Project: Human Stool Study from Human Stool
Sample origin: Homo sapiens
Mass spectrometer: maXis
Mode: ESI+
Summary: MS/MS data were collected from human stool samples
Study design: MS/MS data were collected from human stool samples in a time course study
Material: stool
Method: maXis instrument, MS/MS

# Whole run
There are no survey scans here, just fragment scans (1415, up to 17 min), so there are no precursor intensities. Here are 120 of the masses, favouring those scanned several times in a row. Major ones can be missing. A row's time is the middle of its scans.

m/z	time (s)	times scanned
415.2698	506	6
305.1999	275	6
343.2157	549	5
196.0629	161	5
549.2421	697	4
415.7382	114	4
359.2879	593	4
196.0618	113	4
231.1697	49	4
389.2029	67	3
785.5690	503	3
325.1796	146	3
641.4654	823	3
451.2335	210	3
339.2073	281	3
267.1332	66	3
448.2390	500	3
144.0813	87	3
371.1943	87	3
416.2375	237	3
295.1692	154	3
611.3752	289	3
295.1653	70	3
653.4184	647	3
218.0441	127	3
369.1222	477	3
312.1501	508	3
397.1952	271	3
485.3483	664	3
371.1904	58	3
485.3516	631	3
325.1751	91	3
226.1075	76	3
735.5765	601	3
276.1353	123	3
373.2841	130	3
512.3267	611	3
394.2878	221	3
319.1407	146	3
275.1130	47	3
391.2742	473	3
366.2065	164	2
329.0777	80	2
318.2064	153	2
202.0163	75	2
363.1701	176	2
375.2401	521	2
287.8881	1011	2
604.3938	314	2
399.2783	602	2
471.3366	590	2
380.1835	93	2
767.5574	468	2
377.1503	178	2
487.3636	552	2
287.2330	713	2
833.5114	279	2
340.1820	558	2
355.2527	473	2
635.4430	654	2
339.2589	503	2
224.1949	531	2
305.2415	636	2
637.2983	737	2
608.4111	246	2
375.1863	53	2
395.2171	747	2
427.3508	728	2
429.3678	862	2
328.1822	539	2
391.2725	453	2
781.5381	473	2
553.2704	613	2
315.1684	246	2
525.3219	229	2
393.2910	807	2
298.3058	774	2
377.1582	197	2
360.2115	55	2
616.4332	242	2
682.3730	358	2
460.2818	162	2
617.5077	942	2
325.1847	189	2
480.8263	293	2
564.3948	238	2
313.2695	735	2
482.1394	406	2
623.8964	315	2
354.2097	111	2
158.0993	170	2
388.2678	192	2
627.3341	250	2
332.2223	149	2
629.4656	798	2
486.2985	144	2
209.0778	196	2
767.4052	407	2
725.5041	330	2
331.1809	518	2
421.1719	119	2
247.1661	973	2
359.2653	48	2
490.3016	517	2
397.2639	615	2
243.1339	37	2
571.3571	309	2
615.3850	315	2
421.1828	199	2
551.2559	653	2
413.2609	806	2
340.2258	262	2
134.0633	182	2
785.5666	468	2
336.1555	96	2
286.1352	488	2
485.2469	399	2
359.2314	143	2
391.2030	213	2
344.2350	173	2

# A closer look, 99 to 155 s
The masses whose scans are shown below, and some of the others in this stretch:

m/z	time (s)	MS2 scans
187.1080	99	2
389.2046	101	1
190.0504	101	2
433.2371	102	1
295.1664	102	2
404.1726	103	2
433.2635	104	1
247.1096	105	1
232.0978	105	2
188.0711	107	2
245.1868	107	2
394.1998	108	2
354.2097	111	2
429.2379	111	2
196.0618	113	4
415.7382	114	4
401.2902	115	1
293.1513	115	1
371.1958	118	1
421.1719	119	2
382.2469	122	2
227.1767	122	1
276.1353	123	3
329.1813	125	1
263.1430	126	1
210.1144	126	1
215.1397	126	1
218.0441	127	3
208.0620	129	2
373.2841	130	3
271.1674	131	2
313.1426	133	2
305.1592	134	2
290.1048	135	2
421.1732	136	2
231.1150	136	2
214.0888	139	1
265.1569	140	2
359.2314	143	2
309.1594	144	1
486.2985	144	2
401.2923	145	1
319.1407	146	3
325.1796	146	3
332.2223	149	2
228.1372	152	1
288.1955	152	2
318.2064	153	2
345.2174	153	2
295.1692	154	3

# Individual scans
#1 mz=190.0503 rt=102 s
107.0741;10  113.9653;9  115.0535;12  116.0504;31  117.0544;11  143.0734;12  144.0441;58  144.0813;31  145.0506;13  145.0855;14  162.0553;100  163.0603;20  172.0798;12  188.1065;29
C10H8NO3+; most likely C10H7NO3 as [M+H]+. No structure assigned.
Peak assignments: 162.0553: C9H8NO2+ loss of CO; 144.0441: C9H6NO+ loss of CH2O2; 116.0504: C8H6N+ loss of C2H2O3; 115.0535: C9H7+ loss of CHNO3

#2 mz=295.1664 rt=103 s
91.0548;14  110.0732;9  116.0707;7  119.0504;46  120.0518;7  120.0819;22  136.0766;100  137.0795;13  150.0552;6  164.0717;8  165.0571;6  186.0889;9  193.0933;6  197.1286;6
C15H23N2O4+; most likely C15H22N2O4 as [M+H]+. No structure assigned. Likely class: Carboxylic acids and derivatives.
Peak assignments: 197.1286: C10H17N2O2+ loss of C5H6O2; 164.0717: C9H10NO2+; 150.0552: C8H8NO2+; 136.0766: C8H10NO+; 120.0819: C8H10N+; 119.0504: C8H7O+; 116.0707: C5H10NO2+; 91.0548: C7H7+

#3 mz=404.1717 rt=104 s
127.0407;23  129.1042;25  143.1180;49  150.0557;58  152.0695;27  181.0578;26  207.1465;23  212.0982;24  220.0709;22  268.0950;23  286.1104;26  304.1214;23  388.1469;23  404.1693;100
Tentative composition C21H26NO7+. This scan alone may not settle the call.
Peak assignments: 404.1693: C21H26NO7+ (precursor); 304.1214: C16H18NO5+; 286.1104: C16H16NO4+; 268.0950: C16H14NO3+; 152.0695: C8H10NO2+; 150.0557: C8H8NO2+; 127.0407: C6H7O3+

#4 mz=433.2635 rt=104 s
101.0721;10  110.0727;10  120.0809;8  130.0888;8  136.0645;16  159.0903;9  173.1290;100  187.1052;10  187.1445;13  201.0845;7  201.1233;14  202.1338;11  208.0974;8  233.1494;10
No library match. Formula: undetermined. Small ions: 101.0721 C4H9N2O+.

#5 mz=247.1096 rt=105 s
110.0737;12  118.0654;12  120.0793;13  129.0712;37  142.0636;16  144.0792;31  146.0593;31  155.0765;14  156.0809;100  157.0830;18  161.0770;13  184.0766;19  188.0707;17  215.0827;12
Tentative composition C13H15N2O3+.
Peak assignments: 215.0827: C12H11N2O2+ loss of CH4O; 188.0707: C11H10NO2+ loss of C2H5NO; 184.0766: C12H10NO+ loss of CH5NO2; 156.0809: C11H10N+ loss of C2H5NO3; 146.0593: C9H8NO+; 144.0792: C10H10N+; 142.0636: C10H8N+; 129.0712: C10H9+; 120.0793: C8H10N+; 118.0654: C8H8N+

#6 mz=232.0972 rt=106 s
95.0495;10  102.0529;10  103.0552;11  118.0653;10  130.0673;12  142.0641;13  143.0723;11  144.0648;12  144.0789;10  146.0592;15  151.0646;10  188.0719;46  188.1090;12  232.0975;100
Tentative composition C13H14NO3+.
Peak assignments: 232.0975: C13H14NO3+ (precursor); 188.1090: C12H14NO+ loss of CO2; 188.0719: C11H10NO2+ loss of C2H4O; 146.0592: C9H8NO+ loss of C4H6O2; 144.0648: C6H10NO3+ loss of C7H4; 142.0641: C10H8N+ loss of C3H6O3; 118.0653: C8H8N+; 103.0552: C8H7+; 95.0495: C6H7O+

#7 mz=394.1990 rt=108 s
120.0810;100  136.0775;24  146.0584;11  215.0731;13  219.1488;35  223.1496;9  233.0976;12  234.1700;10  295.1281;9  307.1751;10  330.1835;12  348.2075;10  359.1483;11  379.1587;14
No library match. Tentative formulas, best first: C24H28NO4+, score 0.53. If C24H28NO4+: assigned product ions: 330.1835 C23H24NO+, 233.0976 C17H13O+, 223.1496 C17H19+, 146.0584 C9H8NO+, 136.0775 C8H10NO+, 120.0810 C8H10N+. Neutral losses: CH2O2 + H2O to 330.1835.

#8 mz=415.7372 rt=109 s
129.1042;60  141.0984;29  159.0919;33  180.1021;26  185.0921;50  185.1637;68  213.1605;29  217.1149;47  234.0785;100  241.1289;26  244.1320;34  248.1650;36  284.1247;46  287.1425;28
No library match. Formula: undetermined. Small ions: 129.1042 C6H13N2O+.

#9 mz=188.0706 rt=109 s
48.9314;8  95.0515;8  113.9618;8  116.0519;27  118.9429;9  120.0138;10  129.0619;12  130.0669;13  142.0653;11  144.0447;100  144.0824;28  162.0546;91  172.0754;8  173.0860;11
Composition C11H10NO2+; not identified further.
Peak assignments: 162.0546: C9H8NO2+ loss of C2H2; 144.0824: C10H10N+ loss of CO2; 144.0447: C9H6NO+ loss of C2H4O; 142.0653: C10H8N+ loss of CH2O2; 130.0669: C9H8N+ loss of C2H2O2

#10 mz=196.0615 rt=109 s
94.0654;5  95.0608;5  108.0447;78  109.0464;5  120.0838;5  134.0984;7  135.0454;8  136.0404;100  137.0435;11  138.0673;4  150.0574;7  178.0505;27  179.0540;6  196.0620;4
[M+H]+ of C9H9NO4, probably N-Acetyl Mesalazine, CC(=O)Nc1ccc(O)c(C(=O)O)c1. Likely class: Benzene and substituted derivatives.
Ranked candidates for C9H9NO4 [M+H]+: N-Acetyl Mesalazine, CC(=O)Nc1ccc(O)c(C(=O)O)c1 0.82; none of these 0.18
Peak assignments: 196.0620: C9H10NO4+ (precursor); 178.0505: C9H8NO3+ loss of H2O; 136.0404: C7H6NO2+ loss of C2H4O2; 135.0454: C8H7O2+ loss of CH3NO2; 108.0447: C6H6NO+ loss of C3H4O3; 94.0654: C6H8N+

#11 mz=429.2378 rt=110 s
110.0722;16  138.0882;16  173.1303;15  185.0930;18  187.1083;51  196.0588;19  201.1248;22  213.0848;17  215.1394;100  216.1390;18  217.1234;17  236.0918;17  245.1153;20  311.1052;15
Tentative composition C19H33N4O7+. This scan alone may not settle the call.
Peak assignments: 245.1153: C10H17N2O5+; 236.0918: C12H14NO4+; 217.1234: C14H17O2+; 216.1390: C14H18NO+; 215.1394: C10H19N2O3+; 201.1248: C9H17N2O3+; 187.1083: C8H15N2O3+; 185.0930: C8H13N2O3+; 173.1303: C8H17N2O2+; 138.0882: C3H12N3O3+; 110.0722: C5H8N3+

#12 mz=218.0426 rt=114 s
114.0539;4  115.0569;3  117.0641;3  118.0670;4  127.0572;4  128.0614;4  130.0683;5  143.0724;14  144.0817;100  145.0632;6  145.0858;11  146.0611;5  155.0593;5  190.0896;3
Composition C9H9NNaO4+; not identified further. This ion alone may not settle the call. Some main peaks are unassigned, so the spectrum may be mixed.

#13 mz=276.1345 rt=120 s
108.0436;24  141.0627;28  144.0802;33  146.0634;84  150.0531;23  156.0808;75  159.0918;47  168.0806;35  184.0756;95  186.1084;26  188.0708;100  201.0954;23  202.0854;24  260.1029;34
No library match. Formula: undetermined.

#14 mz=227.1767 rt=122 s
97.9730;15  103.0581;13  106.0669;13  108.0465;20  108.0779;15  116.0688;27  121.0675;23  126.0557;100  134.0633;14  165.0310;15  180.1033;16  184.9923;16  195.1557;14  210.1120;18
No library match. Formula: undetermined.

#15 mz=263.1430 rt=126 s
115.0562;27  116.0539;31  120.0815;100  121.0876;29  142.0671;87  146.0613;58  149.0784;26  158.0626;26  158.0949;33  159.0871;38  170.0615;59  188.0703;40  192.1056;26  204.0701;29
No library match. Tentative formulas, best first: C11H23N2O3S+, score 0.09. Neutral losses: C3H9N to 204.0701.

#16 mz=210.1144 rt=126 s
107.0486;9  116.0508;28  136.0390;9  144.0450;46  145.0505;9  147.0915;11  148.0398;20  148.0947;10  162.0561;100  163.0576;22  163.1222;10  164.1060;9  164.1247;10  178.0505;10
Tentative composition C11H16NO3+. This scan alone may not settle the call.
Peak assignments: 164.1060: C10H14NO+ loss of CH2O2; 162.0561: C9H8NO2+; 148.0398: C8H6NO2+; 144.0450: C9H6NO+; 136.0390: C7H6NO2+ loss of C4H10O; 116.0508: C8H6N+; 107.0486: C7H7O+

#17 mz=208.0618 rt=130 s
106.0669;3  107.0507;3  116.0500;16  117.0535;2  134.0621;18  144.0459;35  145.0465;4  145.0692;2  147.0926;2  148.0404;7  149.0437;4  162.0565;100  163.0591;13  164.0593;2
C7H14NO4S+; most likely C7H13NO4S as [M+H]+. No structure assigned. Likely class: Carboxylic acids and derivatives.
Peak assignments: 162.0565: C6H12NO2S+ loss of CH2O2; 144.0459: C6H10NOS+ loss of CH2O2 + H2O; 134.0621: C5H12NOS+ loss of C2H2O3

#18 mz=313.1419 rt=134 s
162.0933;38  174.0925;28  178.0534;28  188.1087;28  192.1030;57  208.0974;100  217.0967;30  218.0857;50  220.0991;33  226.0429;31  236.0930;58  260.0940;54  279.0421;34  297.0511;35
Tentative composition C14H21N2O6+. This scan alone may not settle the call.
Peak assignments: 260.0940: C14H14NO4+ loss of 2 H2O + NH3; 236.0930: C12H14NO4+ loss of C2H7NO2; 220.0991: C12H14NO3+ loss of C2H7NO3; 217.0967: C12H13N2O2+; 208.0974: C11H14NO3+; 192.1030: C11H14NO2+; 188.1087: C12H14NO+; 174.0925: C11H12NO+; 162.0933: C10H12NO+

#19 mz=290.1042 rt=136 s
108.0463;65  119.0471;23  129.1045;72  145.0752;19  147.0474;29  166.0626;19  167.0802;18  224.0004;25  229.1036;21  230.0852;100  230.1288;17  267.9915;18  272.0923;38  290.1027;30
Tentative composition C15H16NO5+. This scan alone may not settle the call. Some main peaks are unassigned, so the spectrum may be mixed.

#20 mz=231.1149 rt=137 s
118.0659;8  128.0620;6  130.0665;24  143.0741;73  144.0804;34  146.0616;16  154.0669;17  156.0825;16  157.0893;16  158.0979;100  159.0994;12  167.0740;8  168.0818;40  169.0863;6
Neutral formula C13H14N2O2 ([M+H]+); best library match Tetrahydroharman-3-carboxylic acid, SMILES CC1NC(C(=O)O)Cc2c1[nH]c1ccccc21. Isomers are not excluded. Compound class: Alkaloids and derivatives > Harmala alkaloids.
Peak assignments: 168.0818: C12H10N+ loss of CH5NO2; 158.0979: C11H12N+ loss of C2H3NO2; 156.0825: C11H10N+ loss of C2H5NO2; 154.0669: C11H8N+ loss of C2H7NO2; 146.0616: C9H8NO+ loss of C4H7NO; 130.0665: C9H8N+ indolylmethyl (quinolinium); 118.0659: C8H8N+

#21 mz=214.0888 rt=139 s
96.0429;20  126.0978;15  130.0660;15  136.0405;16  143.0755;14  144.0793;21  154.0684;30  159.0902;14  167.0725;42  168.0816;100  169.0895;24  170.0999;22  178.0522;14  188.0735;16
Comes out with scan 20, and together they fit one molecule, C13H14N2O2, as [M+H]+ there and [M+H-NH3]+ here. So this ion is probably C13H12NO2+.

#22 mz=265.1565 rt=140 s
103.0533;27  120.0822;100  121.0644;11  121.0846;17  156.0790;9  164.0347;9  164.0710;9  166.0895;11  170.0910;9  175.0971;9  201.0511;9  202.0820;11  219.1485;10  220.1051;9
Tentative composition C14H21N2O3+. This scan alone may not settle the call.
Peak assignments: 219.1485: C13H19N2O+ loss of CH2O2; 164.0710: C9H10NO2+; 164.0347: C8H6NO3+; 156.0790: C11H10N+; 121.0644: C8H9O+; 120.0822: C8H10N+; 103.0533: C8H7+

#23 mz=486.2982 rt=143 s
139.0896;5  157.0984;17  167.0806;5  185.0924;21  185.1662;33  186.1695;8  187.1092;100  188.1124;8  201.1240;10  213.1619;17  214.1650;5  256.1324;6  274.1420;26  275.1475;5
C22H40N5O7+; most likely C22H39N5O7 as [M+H]+. No structure assigned. Likely class: Polypeptides.
Peak assignments: 274.1420: C11H20N3O5+; 256.1324: C16H18NO2+; 201.1240: C9H17N2O3+; 187.1092: C8H15N2O3+; 185.1662: C10H21N2O+; 185.0924: C8H13N2O3+; 167.0806: C8H11N2O2+; 157.0984: C7H13N2O2+

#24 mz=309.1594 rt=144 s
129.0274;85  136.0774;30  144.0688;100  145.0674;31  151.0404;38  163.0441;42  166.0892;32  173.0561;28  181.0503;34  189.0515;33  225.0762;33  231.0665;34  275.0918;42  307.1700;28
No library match. Formula: undetermined.

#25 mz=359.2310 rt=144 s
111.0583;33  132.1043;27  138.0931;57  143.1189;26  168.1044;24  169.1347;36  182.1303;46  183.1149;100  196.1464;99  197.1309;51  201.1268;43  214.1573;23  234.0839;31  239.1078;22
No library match. Formula: undetermined. Small ions: 138.0931 C8H12NO+.

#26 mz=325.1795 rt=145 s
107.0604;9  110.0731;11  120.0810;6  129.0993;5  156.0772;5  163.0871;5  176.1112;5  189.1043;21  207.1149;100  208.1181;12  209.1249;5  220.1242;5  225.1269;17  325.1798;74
Tentative composition C16H25N2O5+.
Peak assignments: 207.1149: C11H15N2O2+; 189.1043: C11H13N2O+; 163.0871: C9H11N2O+; 120.0810: C8H10N+; 107.0604: C6H7N2+

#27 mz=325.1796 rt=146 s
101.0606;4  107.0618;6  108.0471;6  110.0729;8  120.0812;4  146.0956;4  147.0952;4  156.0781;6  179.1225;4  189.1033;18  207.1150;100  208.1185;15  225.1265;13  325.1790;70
Tentative composition C16H25N2O5+.
Peak assignments: 325.1790: C16H25N2O5+ (precursor); 207.1150: C11H15N2O2+; 189.1033: C11H13N2O+; 146.0956: C10H12N+; 107.0618: C6H7N2+

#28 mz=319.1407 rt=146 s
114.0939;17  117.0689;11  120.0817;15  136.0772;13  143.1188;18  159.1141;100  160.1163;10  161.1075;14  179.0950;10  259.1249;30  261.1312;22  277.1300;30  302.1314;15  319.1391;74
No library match. Formula: undetermined. Neutral losses: C2H2O to 277.1300.

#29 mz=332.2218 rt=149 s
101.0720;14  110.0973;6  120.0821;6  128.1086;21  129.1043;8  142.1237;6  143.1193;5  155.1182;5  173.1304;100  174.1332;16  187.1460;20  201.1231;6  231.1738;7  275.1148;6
C15H30N3O5+; most likely C15H29N3O5 as [M+H]+. No structure assigned. Likely class: Carboxylic acids and derivatives. This scan alone may not settle the call.
Peak assignments: 201.1231: C9H17N2O3+; 173.1304: C8H17N2O2+; 155.1182: C8H15N2O+; 143.1193: C7H15N2O+; 142.1237: C8H16NO+; 128.1086: C7H14NO+; 120.0821: C8H10N+; 110.0973: C7H12N+; 101.0720: C4H9N2O+

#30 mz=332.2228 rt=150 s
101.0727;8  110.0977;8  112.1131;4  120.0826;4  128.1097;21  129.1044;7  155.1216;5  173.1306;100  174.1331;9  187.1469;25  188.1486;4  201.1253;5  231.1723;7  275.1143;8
Tentative composition C20H30NO3+. The call may need more than this one scan.
Peak assignments: 231.1723: C16H23O+; 201.1253: C14H17O+; 187.1469: C14H19+; 173.1306: C13H17+; 120.0826: C8H10N+; 112.1131: C7H14N+; 110.0977: C7H12N+

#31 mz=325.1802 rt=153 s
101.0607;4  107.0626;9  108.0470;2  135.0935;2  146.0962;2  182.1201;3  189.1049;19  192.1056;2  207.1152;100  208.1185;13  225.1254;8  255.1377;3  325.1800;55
Tentative composition C16H25N2O5+.
Peak assignments: 225.1254: C11H17N2O3+; 207.1152: C11H15N2O2+

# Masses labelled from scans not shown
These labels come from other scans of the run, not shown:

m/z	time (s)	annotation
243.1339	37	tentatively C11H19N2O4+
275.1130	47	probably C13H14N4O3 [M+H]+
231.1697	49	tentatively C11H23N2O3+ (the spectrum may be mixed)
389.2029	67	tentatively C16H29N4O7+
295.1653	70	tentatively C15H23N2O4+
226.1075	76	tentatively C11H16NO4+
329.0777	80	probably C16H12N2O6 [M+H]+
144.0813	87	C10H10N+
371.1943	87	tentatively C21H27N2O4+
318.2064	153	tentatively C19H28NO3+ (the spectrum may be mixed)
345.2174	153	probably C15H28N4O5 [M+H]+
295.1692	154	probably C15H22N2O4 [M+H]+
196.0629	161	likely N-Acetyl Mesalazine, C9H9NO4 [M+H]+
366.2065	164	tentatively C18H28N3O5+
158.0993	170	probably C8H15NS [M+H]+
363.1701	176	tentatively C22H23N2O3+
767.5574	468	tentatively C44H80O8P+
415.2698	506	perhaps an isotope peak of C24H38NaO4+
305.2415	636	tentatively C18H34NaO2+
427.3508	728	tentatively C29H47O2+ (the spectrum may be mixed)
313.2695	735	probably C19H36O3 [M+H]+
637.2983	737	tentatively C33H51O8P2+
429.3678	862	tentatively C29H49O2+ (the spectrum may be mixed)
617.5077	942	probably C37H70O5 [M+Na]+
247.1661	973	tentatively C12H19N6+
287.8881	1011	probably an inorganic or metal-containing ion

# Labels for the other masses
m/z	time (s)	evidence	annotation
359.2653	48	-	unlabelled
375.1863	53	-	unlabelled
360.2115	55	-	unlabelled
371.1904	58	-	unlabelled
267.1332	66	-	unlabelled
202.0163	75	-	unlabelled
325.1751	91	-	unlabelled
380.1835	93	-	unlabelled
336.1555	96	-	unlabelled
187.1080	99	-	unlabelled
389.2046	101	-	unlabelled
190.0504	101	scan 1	probably C10H7NO3 [M+H]+
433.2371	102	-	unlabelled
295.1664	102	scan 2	probably C15H22N2O4 [M+H]+
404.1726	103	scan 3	tentatively C21H26NO7+
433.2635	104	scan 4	unlabelled
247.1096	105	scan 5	tentatively C13H15N2O3+
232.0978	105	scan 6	tentatively C13H14NO3+
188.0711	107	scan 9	C11H10NO2+
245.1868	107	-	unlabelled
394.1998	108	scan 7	unlabelled
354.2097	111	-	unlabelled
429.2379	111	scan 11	tentatively C19H33N4O7+
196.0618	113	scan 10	likely N-Acetyl Mesalazine, C9H9NO4 [M+H]+
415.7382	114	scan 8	unlabelled
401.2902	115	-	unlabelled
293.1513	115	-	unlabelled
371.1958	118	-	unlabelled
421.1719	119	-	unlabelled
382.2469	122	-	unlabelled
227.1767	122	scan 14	unlabelled
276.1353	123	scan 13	unlabelled
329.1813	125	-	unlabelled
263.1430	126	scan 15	unlabelled
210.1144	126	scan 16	tentatively C11H16NO3+
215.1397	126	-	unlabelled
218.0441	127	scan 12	probably C9H9NNaO4+ (the spectrum may be mixed)
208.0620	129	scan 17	probably C7H13NO4S [M+H]+
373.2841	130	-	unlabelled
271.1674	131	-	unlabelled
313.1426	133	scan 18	tentatively C14H21N2O6+
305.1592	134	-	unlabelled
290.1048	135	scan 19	tentatively C15H16NO5+ (the spectrum may be mixed)
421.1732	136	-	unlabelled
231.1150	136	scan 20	putatively Tetrahydroharman-3-carboxylic acid, C13H14N2O2 [M+H]+
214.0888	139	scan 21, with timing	probably [M+H-NH3]+ of the molecule that gives 231.1150 (putatively Tetrahydroharman-3-carboxylic acid)
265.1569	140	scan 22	tentatively C14H21N2O3+
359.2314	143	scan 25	unlabelled
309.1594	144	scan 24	unlabelled
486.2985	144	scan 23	probably C22H39N5O7 [M+H]+
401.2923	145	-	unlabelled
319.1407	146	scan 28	unlabelled
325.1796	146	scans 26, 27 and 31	tentatively C16H25N2O5+
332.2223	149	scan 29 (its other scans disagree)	probably C15H29N3O5 [M+H]+
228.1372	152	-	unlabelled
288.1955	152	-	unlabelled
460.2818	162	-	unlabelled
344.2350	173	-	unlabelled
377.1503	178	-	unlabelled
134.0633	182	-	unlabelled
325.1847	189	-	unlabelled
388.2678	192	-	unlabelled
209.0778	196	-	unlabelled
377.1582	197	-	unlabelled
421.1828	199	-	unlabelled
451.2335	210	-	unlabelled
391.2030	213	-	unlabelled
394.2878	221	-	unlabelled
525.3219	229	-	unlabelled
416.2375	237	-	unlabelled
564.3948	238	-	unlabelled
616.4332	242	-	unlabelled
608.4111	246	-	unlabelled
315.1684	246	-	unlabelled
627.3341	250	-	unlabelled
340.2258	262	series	likely a PEG-type polymer or detergent, in a series with steps of C2H4O
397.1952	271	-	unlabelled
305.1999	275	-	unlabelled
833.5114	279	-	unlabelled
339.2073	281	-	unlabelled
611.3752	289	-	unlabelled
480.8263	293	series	likely a PEG-type polymer or detergent, in a series with steps of C2H4O
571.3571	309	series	likely a PEG-type polymer or detergent, in a series with steps of C2H4O
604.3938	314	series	likely a PEG-type polymer or detergent, in a series with steps of C2H4O
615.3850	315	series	likely a PEG-type polymer or detergent, in a series with steps of C2H4O
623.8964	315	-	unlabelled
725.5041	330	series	likely a PEG-type polymer or detergent, in a series with steps of C2H4O
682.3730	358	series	likely a PEG-type polymer or detergent, in a series with steps of C2H4O
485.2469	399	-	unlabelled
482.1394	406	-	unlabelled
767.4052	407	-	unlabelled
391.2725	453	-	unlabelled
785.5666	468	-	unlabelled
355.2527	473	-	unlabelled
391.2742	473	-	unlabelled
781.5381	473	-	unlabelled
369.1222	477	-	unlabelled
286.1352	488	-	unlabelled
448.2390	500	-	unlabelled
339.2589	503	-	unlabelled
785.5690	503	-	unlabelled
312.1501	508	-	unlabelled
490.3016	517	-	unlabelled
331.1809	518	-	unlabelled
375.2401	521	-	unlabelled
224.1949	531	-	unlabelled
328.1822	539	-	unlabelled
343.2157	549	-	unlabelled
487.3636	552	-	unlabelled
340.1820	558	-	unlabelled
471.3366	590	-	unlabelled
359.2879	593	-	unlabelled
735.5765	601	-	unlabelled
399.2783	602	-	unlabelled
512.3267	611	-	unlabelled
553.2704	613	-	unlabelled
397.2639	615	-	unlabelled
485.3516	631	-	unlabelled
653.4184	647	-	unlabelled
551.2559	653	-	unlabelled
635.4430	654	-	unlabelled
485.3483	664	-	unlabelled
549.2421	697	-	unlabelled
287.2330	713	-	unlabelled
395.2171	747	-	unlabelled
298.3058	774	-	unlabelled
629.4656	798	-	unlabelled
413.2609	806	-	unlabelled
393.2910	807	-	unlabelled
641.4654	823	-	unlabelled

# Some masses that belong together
- At 136 s, 2 masses probably come from one molecule, putatively Tetrahydroharman-3-carboxylic acid (C13H14N2O2): 231.1150 [M+H]+ and 214.0888 [M+H-NH3]+.